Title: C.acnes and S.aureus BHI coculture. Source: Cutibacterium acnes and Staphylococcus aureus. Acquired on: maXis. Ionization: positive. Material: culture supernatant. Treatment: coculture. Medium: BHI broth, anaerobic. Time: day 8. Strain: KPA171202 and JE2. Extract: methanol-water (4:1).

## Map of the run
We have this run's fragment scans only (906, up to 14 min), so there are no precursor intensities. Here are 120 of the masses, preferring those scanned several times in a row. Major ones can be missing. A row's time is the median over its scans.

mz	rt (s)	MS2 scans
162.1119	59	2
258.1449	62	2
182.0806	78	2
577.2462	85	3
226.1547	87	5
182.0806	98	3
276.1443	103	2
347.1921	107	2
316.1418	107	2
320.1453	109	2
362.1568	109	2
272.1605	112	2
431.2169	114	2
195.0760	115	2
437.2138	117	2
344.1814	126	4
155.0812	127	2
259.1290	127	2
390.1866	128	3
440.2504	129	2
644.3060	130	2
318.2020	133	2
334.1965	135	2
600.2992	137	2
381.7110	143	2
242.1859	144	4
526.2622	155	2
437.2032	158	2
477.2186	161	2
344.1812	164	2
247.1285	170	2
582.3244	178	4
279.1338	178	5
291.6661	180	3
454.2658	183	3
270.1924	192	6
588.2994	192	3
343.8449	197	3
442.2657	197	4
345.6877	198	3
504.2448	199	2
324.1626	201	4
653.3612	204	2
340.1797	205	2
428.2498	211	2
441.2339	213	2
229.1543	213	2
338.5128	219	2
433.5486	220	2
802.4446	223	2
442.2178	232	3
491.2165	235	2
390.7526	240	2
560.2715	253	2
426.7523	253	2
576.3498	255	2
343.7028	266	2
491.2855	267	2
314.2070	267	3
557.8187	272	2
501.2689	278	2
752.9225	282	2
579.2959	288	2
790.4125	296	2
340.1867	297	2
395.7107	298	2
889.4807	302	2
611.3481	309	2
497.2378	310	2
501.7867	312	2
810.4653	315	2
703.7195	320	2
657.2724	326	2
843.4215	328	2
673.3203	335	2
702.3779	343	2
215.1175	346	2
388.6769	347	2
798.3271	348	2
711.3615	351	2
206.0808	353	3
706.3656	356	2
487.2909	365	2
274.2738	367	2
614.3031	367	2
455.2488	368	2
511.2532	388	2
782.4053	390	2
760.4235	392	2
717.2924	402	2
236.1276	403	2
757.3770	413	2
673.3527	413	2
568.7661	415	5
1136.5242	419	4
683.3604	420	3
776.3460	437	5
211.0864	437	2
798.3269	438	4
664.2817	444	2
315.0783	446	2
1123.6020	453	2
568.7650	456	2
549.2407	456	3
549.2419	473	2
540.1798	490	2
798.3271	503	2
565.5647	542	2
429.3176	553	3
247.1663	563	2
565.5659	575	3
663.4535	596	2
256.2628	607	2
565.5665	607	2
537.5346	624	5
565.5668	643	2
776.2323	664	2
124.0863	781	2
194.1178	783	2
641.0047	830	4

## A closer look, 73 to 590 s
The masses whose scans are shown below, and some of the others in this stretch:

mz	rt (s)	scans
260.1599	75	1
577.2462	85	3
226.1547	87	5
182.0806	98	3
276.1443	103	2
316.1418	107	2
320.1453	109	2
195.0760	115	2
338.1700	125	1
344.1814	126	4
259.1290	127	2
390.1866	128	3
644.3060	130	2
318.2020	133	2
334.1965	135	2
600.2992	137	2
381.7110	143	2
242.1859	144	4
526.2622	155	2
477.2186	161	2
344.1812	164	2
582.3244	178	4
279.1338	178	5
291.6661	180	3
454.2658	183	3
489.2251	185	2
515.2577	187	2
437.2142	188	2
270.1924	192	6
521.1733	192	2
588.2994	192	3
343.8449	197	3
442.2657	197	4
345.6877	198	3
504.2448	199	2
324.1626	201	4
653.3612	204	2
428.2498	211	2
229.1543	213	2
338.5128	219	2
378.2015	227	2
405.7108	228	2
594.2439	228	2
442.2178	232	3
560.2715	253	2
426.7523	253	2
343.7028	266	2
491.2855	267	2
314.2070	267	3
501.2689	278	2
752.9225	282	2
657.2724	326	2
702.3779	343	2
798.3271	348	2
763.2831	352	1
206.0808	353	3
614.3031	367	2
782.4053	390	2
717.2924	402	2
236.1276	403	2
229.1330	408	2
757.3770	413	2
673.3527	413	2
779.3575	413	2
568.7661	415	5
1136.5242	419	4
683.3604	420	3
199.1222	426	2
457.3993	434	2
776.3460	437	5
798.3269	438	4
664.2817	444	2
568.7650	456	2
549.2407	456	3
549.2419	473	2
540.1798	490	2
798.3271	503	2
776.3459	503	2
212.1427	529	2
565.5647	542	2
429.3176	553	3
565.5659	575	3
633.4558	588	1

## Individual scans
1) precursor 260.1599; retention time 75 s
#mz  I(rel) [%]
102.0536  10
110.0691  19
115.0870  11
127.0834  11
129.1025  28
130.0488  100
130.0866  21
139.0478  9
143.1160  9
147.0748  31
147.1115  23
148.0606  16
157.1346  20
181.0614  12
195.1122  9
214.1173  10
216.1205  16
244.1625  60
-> Ion formula probably C11H22N3O4+. Another ion of the same compound would help confirm this.
Peaks:
- 102.0536 C4H8NO2+
- 115.0870 C5H11N2O+
- 129.1025 C6H13N2O+
- 130.0488 C5H8NO3+
- 130.0866 C6H12NO2+
- 147.0748 C5H11N2O3+
- 147.1115 C6H15N2O2+
- 148.0606 C5H10NO4+
- 195.1122 C10H15N2O2+
- 214.1173 C9H16N3O3+ loss of C2H6O

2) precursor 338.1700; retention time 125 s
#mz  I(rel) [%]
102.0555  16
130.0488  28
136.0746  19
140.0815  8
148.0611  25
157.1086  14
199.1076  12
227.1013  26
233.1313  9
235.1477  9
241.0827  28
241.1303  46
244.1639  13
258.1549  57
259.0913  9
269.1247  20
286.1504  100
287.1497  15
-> Fragments with one fitting formula: 148.0611 C6H6N5+, 130.0488 C5H8NO3+. No confident formula. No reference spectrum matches.

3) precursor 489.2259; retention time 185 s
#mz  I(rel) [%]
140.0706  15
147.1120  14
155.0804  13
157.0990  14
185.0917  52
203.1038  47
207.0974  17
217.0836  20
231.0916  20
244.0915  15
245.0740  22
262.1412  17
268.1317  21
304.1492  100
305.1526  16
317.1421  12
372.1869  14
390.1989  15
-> Fragments with one fitting formula: 147.1120 C6H15N2O2+, 140.0706 C7H10NO2+. No confident formula. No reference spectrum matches.

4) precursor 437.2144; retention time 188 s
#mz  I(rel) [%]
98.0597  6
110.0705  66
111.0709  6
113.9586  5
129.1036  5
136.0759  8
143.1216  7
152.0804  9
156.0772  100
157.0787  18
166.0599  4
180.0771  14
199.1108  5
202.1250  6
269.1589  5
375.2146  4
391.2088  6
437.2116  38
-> Fragments with one fitting formula: 152.0804 C7H10N3O+, 110.0705 C5H8N3+, 98.0597 C5H8NO+. No confident formula. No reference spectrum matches.

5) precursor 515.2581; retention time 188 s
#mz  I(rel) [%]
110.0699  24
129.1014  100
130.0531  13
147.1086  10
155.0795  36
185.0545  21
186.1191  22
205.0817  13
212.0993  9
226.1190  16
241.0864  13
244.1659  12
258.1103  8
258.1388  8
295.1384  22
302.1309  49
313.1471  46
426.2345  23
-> Fragments with one fitting formula: 129.1014 C6H13N2O+. No confident formula. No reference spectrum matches.

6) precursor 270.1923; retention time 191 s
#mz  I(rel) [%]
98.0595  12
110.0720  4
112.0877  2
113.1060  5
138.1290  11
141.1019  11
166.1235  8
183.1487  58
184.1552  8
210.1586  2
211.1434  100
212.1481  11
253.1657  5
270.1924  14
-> Tentatively cyclo(L-Leu-Arg), CC(C)CC1NC(=O)C(CCCNC(=N)N)NC1=O or a related isomer (C12H23N5O2, [M+H]+). Likely class: Carboxylic acids and derivatives.
Peaks:
- 98.0595 C5H8NO+
- 113.1060 C6H13N2+
- 141.1019 C7H13N2O+
- 183.1487 C10H19N2O+ loss of C2H5N3O
- 184.1552 C8H18N5+ loss of C4H6O2
- 211.1434 C11H19N2O2+ loss of CH5N3
- 253.1657 C12H21N4O2+ loss of NH3
- 270.1924 C12H24N5O2+ precursor
Candidates for C12H23N5O2 [M+H]+, with the chance of each:
- cyclo(L-Leu-Arg), CC(C)CC1NC(=O)C(CCCNC(=N)N)NC1=O: 0.36
- CCC(C)C1NC(=O)C(CCCNC(=N)N)NC1=O (in silico): 0.08
- other: 0.56

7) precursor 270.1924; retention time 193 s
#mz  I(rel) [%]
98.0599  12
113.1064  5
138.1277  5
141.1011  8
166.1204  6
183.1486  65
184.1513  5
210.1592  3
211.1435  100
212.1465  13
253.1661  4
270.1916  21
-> Tentatively cyclo(L-Leu-Arg), CC(C)CC1NC(=O)C(CCCNC(=N)N)NC1=O or a related isomer (C12H23N5O2, [M+H]+). Likely class: Carboxylic acids and derivatives.
Peaks:
- 98.0599 C5H8NO+
- 113.1064 C6H13N2+
- 138.1277 C9H16N+
- 141.1011 C7H13N2O+
- 183.1486 C10H19N2O+ loss of C2H5N3O
- 211.1435 C11H19N2O2+ loss of CH5N3
- 270.1916 C12H24N5O2+ precursor
Candidates for C12H23N5O2 [M+H]+, with the chance of each:
- cyclo(L-Leu-Arg), CC(C)CC1NC(=O)C(CCCNC(=N)N)NC1=O: 0.36
- CCC(C)C1NC(=O)C(CCCNC(=N)N)NC1=O (in silico): 0.08
- other: 0.56

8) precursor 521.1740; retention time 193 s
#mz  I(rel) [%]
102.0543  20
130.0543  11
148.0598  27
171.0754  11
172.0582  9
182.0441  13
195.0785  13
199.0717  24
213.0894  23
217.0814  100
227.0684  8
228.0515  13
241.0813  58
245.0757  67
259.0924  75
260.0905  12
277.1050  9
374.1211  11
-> Likely formula C19H28N4O13 ([M+H]+, ion C19H29N4O13+).
Peaks:
- 102.0543 C4H8NO2+
- 148.0598 C5H10NO4+
- 171.0754 C7H11N2O3+
- 182.0441 C8H8NO4+
- 195.0785 C12H9N3+•
- 213.0894 C14H13O2+
- 217.0814 C8H13N2O5+
- 227.0684 C14H11O3+
- 228.0515 C12H8N2O3+•
- 241.0813 C10H13N2O5+
- 245.0757 C9H13N2O6+
- 259.0924 C10H15N2O6+
- 260.0905 C14H14NO4+
- 277.1050 C15H17O5+
- 374.1211 C17H18N4O6+•
Candidates for C19H28N4O13 [M+H]+, with the chance of each:
- NC(CC(=O)O)C(=O)NC(CCC(=O)O)C(=O)NC(CCC(=O)O)C(=O)NC(CCC(=O)O)C(=O)O (in silico): 0.09
- NC(CC(=O)O)C(=O)NC(CCC(=O)O)C(=O)NC(CCC(=O)NC(CCC(=O)O)C(=O)O)C(=O)O (in silico): 0.03
- other: 0.88

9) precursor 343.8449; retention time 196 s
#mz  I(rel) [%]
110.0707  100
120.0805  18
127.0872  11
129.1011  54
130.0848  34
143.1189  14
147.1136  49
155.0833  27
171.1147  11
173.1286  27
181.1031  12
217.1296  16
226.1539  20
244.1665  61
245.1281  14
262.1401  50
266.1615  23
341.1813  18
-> Fragments with one fitting formula: 120.0805 C8H10N+, 110.0707 C5H8N3+. No confident formula. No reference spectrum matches.

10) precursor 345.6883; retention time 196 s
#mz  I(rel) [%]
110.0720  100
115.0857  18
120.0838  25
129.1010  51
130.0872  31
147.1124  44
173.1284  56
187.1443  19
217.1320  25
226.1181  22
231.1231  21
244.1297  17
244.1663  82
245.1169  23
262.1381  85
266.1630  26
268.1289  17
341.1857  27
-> Fragments with one fitting formula: 115.0857 C5H11N2O+. No confident formula. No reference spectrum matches.

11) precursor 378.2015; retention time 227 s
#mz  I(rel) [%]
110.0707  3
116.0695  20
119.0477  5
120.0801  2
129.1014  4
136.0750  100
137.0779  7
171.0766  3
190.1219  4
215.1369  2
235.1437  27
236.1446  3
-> [M+H]+ of C19H27N3O5; probably Tyr-Val-Pro, CC(C)C(NC(=O)C(N)Cc1ccc(O)cc1)C(=O)N1CCCC1C(=O)O or a near isomer. Likely class: Carboxylic acids and derivatives.
Peaks:
- 116.0695 C5H10NO2+
- 119.0477 C8H7O+
- 129.1014 C6H13N2O+
- 136.0750 C8H10NO+
- 190.1219 C12H16NO+
- 235.1437 C13H19N2O2+

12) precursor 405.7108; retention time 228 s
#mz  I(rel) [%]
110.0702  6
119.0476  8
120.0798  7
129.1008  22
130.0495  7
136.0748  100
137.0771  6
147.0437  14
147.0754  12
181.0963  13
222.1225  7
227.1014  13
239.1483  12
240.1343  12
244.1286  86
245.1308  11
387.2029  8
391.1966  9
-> Fragments with one fitting formula: 147.0754 C5H11N2O3+, 130.0495 C5H8NO3+, 120.0798 C8H10N+, 110.0702 C5H8N3+. No confident formula. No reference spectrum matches.

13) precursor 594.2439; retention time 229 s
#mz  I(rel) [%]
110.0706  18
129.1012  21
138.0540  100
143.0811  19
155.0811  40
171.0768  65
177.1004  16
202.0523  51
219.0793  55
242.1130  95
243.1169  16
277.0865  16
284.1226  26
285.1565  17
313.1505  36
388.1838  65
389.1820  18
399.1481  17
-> Likely formula C23H39N5O11S ([M+H]+, ion C23H40N5O11S+). This scan alone may not settle the call.
Peaks:
- 110.0706 C5H8N3+
- 129.1012 C6H13N2O+
- 138.0540 C7H8NO2+
- 143.0811 C6H11N2O2+
- 155.0811 C7H11N2O2+
- 202.0523 C8H12NO3S+
- 242.1130 C10H16N3O4+
- 277.0865 C6H17N2O10+
- 284.1226 C12H18N3O5+

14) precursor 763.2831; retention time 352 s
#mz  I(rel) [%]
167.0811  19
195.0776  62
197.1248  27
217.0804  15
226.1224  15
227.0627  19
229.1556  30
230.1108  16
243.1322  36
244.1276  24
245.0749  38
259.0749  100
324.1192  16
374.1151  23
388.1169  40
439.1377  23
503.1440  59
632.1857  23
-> Fragments with one fitting formula: 167.0811 C8H11N2O2+. No confident formula. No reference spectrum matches.

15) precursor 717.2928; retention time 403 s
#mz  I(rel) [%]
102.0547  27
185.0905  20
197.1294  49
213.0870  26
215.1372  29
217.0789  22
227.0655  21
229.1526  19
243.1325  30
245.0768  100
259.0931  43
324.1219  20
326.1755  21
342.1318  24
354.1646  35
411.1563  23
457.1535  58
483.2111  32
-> Likely formula C29H44N6O15 ([M+H]+, ion C29H45N6O15+). This scan alone may not settle the call.
Peaks:
- 102.0547 C4H8NO2+
- 185.0905 C8H13N2O3+
- 215.1372 C10H19N2O3+
- 217.0789 C6H11N5O4+•
- 227.0655 C9H11N2O5+
- 243.1325 C11H19N2O4+
- 259.0931 C11H11N6O2+
- 326.1755 C23H22N2+•
- 342.1318 C19H20NO5+
- 354.1646 C16H24N3O6+
- 411.1563 C10H27N4O13+

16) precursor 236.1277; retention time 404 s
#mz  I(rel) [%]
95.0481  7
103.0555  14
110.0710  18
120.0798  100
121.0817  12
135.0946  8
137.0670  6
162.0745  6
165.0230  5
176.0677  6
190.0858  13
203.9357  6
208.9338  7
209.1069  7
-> Likely formula C13H17NO3 ([M+H]+, ion C13H18NO3+). This scan alone may not settle the call.
Peaks:
- 95.0481 C6H7O+
- 120.0798 C8H10N+
- 190.0858 C11H12NO2+ loss of C2H6O
Candidates for C13H17NO3 [M+H]+, with the chance of each:
- Phe-C4:0, CCCC(=O)NC(Cc1ccccc1)C(=O)O: 0.27
- ethyl 2-acetamido-3-phenylpropanoate, CCOC(=O)C(Cc1ccccc1)NC(C)=O: 0.07
- 2-(2-methylpropanoylamino)-3-phenylpropanoic acid, CC(C)C(=O)NC(Cc1ccccc1)C(=O)O: 0.03
- other: 0.63

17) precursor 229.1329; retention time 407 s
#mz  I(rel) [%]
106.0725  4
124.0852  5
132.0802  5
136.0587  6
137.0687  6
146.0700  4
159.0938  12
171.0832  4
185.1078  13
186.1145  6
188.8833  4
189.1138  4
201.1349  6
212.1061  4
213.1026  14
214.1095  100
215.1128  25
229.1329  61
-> Likely formula C14H16N2O ([M+H]+, ion C14H17N2O+). This scan alone may not settle the call.
Peaks:
- 132.0802 C9H10N+ loss of C5H7NO
- 212.1061 C14H14NO+ loss of NH3
- 214.1095 C13H14N2O+•
- 229.1329 C14H17N2O+ precursor
Candidates for C14H16N2O [M+H]+, with the chance of each:
- 7-methoxy-1,2,3,4-tetrahydroacridin-9-amine, COc1ccc2nc3c(c(N)c2c1)CCCC3: 0.21
- other: 0.79

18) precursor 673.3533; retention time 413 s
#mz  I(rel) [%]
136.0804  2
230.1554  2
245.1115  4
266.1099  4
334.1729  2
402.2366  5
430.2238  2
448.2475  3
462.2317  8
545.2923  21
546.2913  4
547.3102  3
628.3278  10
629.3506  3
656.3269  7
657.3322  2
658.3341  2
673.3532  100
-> Likely formula C31H50N6O9 ([M+Na]+, ion C31H50N6NaO9+).
Peaks:
- 266.1099 C10H17N3NaO4+
- 334.1729 C15H25N3NaO4+
- 402.2366 C22H32N3O4+
- 430.2238 C16H33N5NaO7+
- 448.2475 C28H34NO4+
- 628.3278 C30H47N5NaO8+ loss of CH3NO
- 673.3532 C31H50N6NaO9+ precursor

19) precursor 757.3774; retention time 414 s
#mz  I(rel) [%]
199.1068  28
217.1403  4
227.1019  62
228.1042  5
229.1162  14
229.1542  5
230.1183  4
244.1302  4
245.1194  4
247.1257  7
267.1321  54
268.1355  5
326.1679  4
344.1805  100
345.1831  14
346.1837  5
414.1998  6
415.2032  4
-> Ion formula probably C37H53N6O11+.
Peaks:
- 199.1068 C9H15N2O3+
- 229.1542 C11H21N2O3+
- 267.1321 C13H19N2O4+
- 344.1805 C15H26N3O6+
- 414.1998 C22H28N3O5+

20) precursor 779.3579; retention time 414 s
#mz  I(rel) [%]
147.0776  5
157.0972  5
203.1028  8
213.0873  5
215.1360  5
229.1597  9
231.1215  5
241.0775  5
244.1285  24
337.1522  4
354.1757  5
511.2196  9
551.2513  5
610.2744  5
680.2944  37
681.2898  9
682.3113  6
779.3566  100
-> Ion formula probably C37H52N6NaO11+. Another ion of the same compound would help confirm this.
Peaks:
- 147.0776 C8H12NaO+
- 215.1360 C8H20N2NaO3+
- 244.1285 C10H18N3O4+
- 511.2196 C29H32N2NaO5+
- 779.3566 C37H52N6NaO11+ precursor

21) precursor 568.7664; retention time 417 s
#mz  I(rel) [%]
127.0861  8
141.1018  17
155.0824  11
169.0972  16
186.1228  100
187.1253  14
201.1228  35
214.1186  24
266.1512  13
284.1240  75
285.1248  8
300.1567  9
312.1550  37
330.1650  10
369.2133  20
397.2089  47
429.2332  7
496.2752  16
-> Fragments with one fitting formula: 141.1018 C7H13N2O+, 127.0861 C6H11N2O+. No confident formula. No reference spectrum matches.

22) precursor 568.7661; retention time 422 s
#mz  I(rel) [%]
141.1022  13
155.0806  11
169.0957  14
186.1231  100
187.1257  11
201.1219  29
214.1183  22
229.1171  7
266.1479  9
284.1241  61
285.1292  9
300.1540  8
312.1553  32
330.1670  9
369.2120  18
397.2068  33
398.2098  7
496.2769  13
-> Fragments with one fitting formula: 155.0806 C7H11N2O2+, 141.1022 C7H13N2O+. No confident formula. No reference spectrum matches.

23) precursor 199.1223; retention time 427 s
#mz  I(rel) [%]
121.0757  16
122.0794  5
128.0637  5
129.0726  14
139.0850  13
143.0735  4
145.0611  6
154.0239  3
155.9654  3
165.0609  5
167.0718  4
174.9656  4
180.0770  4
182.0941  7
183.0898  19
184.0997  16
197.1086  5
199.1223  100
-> Composition C13H15N2+; not identified further. This scan alone may not settle the call.

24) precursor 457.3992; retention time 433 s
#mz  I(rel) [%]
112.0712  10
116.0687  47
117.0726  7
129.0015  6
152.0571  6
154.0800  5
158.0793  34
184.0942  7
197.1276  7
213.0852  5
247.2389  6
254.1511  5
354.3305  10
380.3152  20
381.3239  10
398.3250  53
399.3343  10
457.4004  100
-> Composition C26H53N2O4+; not identified further. This scan alone may not settle the call.

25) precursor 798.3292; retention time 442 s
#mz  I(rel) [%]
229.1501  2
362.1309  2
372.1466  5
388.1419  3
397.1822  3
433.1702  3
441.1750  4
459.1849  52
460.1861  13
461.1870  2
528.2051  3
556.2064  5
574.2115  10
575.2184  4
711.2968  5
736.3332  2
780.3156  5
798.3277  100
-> Likely formula C35H49N7O13 ([M+Na]+, ion C35H49N7NaO13+). Likely class: Polypeptides. Another ion of the same compound would help confirm this.
Peaks:
- 711.2968 C34H43N6O11+
- 780.3156 C35H47N7NaO12+ loss of H2O
- 798.3277 C35H49N7NaO13+ precursor

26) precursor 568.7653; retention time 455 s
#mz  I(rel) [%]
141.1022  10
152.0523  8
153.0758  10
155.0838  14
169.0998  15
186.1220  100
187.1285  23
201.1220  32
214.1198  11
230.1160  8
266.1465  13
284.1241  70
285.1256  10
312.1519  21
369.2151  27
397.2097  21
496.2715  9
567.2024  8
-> Fragments with one fitting formula: 169.0998 C13H13+, 141.1022 C7H13N2O+. No confident formula. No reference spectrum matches.

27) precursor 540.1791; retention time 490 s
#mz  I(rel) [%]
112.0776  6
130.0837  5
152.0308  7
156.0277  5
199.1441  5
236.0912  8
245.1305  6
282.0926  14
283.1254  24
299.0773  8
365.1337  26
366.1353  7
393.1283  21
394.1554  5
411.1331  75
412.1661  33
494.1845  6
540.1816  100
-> Tentative formulas, best first: C27H30N3O7S+ 0.13. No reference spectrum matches.

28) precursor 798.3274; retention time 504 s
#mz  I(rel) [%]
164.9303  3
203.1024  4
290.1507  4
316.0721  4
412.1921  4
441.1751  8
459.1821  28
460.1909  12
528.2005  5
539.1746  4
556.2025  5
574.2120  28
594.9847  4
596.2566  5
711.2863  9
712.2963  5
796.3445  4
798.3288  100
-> Likely formula C35H49N7O13 ([M+Na]+, ion C35H49N7NaO13+). Likely class: Polypeptides. Another ion of the same compound would help confirm this.
Peaks:
- 290.1507 C18H21NNaO+
- 798.3288 C35H49N7NaO13+ precursor

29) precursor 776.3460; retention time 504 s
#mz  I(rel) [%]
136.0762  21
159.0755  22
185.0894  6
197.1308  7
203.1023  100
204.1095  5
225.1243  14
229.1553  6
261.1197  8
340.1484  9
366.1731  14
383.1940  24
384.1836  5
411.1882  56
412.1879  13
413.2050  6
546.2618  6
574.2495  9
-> Comes out with scan 28, and together they fit one molecule, C35H49N7O13, as [M+Na]+ there and [M+H]+ here. The ion is then C35H50N7O13+.
Peaks:
- 159.0755 C6H11N2O3+
- 197.1308 C15H17+
- 225.1243 C14H15N3+•
- 340.1484 C15H22N3O6+
- 383.1940 C22H27N2O4+

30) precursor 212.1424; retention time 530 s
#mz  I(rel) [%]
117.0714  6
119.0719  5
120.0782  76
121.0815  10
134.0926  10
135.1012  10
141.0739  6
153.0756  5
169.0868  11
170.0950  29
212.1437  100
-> Composition C15H18N+; not identified further. This scan alone may not settle the call.

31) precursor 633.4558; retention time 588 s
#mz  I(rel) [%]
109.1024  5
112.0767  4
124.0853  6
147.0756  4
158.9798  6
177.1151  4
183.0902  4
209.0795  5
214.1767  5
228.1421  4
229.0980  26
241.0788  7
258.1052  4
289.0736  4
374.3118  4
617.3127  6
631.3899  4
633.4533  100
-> Ion formula probably C32H66NaO10+. Another ion of the same compound would help confirm this.

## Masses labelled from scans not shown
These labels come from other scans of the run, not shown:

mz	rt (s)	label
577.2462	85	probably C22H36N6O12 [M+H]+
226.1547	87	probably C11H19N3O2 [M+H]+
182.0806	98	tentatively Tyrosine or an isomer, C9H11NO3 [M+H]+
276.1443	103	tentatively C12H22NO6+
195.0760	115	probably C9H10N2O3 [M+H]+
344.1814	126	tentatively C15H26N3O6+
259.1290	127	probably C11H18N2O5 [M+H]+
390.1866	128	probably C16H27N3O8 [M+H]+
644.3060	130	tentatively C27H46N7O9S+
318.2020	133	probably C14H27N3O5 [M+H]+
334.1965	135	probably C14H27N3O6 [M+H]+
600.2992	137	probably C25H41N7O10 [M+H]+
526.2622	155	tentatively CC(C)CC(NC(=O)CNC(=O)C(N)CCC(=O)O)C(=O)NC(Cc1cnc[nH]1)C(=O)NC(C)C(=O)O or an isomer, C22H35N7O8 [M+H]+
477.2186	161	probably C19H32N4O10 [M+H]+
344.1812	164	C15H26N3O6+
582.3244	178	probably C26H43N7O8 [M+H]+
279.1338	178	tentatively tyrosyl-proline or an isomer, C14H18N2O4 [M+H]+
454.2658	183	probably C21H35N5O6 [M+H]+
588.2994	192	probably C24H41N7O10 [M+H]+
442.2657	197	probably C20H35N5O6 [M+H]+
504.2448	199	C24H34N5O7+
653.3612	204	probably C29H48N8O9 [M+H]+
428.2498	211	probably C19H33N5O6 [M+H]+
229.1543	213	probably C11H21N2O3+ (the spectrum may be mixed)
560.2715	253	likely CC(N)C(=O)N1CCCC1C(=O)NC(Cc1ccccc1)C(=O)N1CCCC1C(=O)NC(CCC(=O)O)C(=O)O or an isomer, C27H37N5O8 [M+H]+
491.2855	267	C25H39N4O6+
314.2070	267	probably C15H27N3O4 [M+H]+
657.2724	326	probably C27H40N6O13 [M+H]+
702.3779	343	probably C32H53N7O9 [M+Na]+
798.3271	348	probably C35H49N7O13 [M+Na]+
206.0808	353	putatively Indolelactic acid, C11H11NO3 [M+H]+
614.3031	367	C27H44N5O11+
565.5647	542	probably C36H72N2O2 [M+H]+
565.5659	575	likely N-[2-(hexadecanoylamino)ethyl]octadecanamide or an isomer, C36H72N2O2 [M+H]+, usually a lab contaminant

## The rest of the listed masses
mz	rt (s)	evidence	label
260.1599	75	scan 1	tentatively C11H22N3O4+
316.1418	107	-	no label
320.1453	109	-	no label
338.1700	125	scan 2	no label
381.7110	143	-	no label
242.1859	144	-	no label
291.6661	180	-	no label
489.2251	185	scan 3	no label
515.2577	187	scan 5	no label
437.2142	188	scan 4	no label
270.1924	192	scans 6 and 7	tentatively cyclo(L-Leu-Arg) or an isomer, C12H23N5O2 [M+H]+
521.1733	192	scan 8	probably C19H28N4O13 [M+H]+
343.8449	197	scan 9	no label
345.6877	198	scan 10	no label
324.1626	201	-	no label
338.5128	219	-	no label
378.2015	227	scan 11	likely Tyr-Val-Pro or an isomer, C19H27N3O5 [M+H]+
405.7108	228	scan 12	no label
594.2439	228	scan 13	probably C23H39N5O11S [M+H]+
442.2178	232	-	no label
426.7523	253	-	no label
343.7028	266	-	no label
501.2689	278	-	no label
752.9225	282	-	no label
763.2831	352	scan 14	no label
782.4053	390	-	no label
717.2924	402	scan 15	probably C29H44N6O15 [M+H]+
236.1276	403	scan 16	probably C13H17NO3 [M+H]+
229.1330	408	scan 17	probably C14H16N2O [M+H]+
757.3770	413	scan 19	tentatively C37H53N6O11+
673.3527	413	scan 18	probably C31H50N6O9 [M+Na]+
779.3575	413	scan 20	tentatively C37H52N6NaO11+
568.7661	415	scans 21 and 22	no label
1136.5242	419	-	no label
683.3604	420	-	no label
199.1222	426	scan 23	probably C13H15N2+
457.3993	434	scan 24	probably C26H53N2O4+
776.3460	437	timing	probably [M+H]+ of the molecule that gives 798.3269 (C35H49N7O13)
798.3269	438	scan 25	probably C35H49N7O13 [M+Na]+
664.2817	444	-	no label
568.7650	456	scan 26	no label
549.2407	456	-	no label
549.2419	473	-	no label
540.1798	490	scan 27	no label
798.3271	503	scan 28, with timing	probably [M+Na]+ of the molecule that gives 776.3459 (C35H49N7O13)
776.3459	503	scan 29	probably C35H49N7O13 [M+H]+
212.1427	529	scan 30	probably C15H18N+
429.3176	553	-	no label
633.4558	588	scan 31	tentatively C32H66NaO10+

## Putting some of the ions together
- At 438 s, 2 masses probably come from one molecule, C35H49N7O13: 798.3269 [M+Na]+ and 776.3460 [M+H]+.
- At 503 s, 2 masses probably come from one molecule, C35H49N7O13: 776.3459 [M+H]+ and 798.3271 [M+Na]+.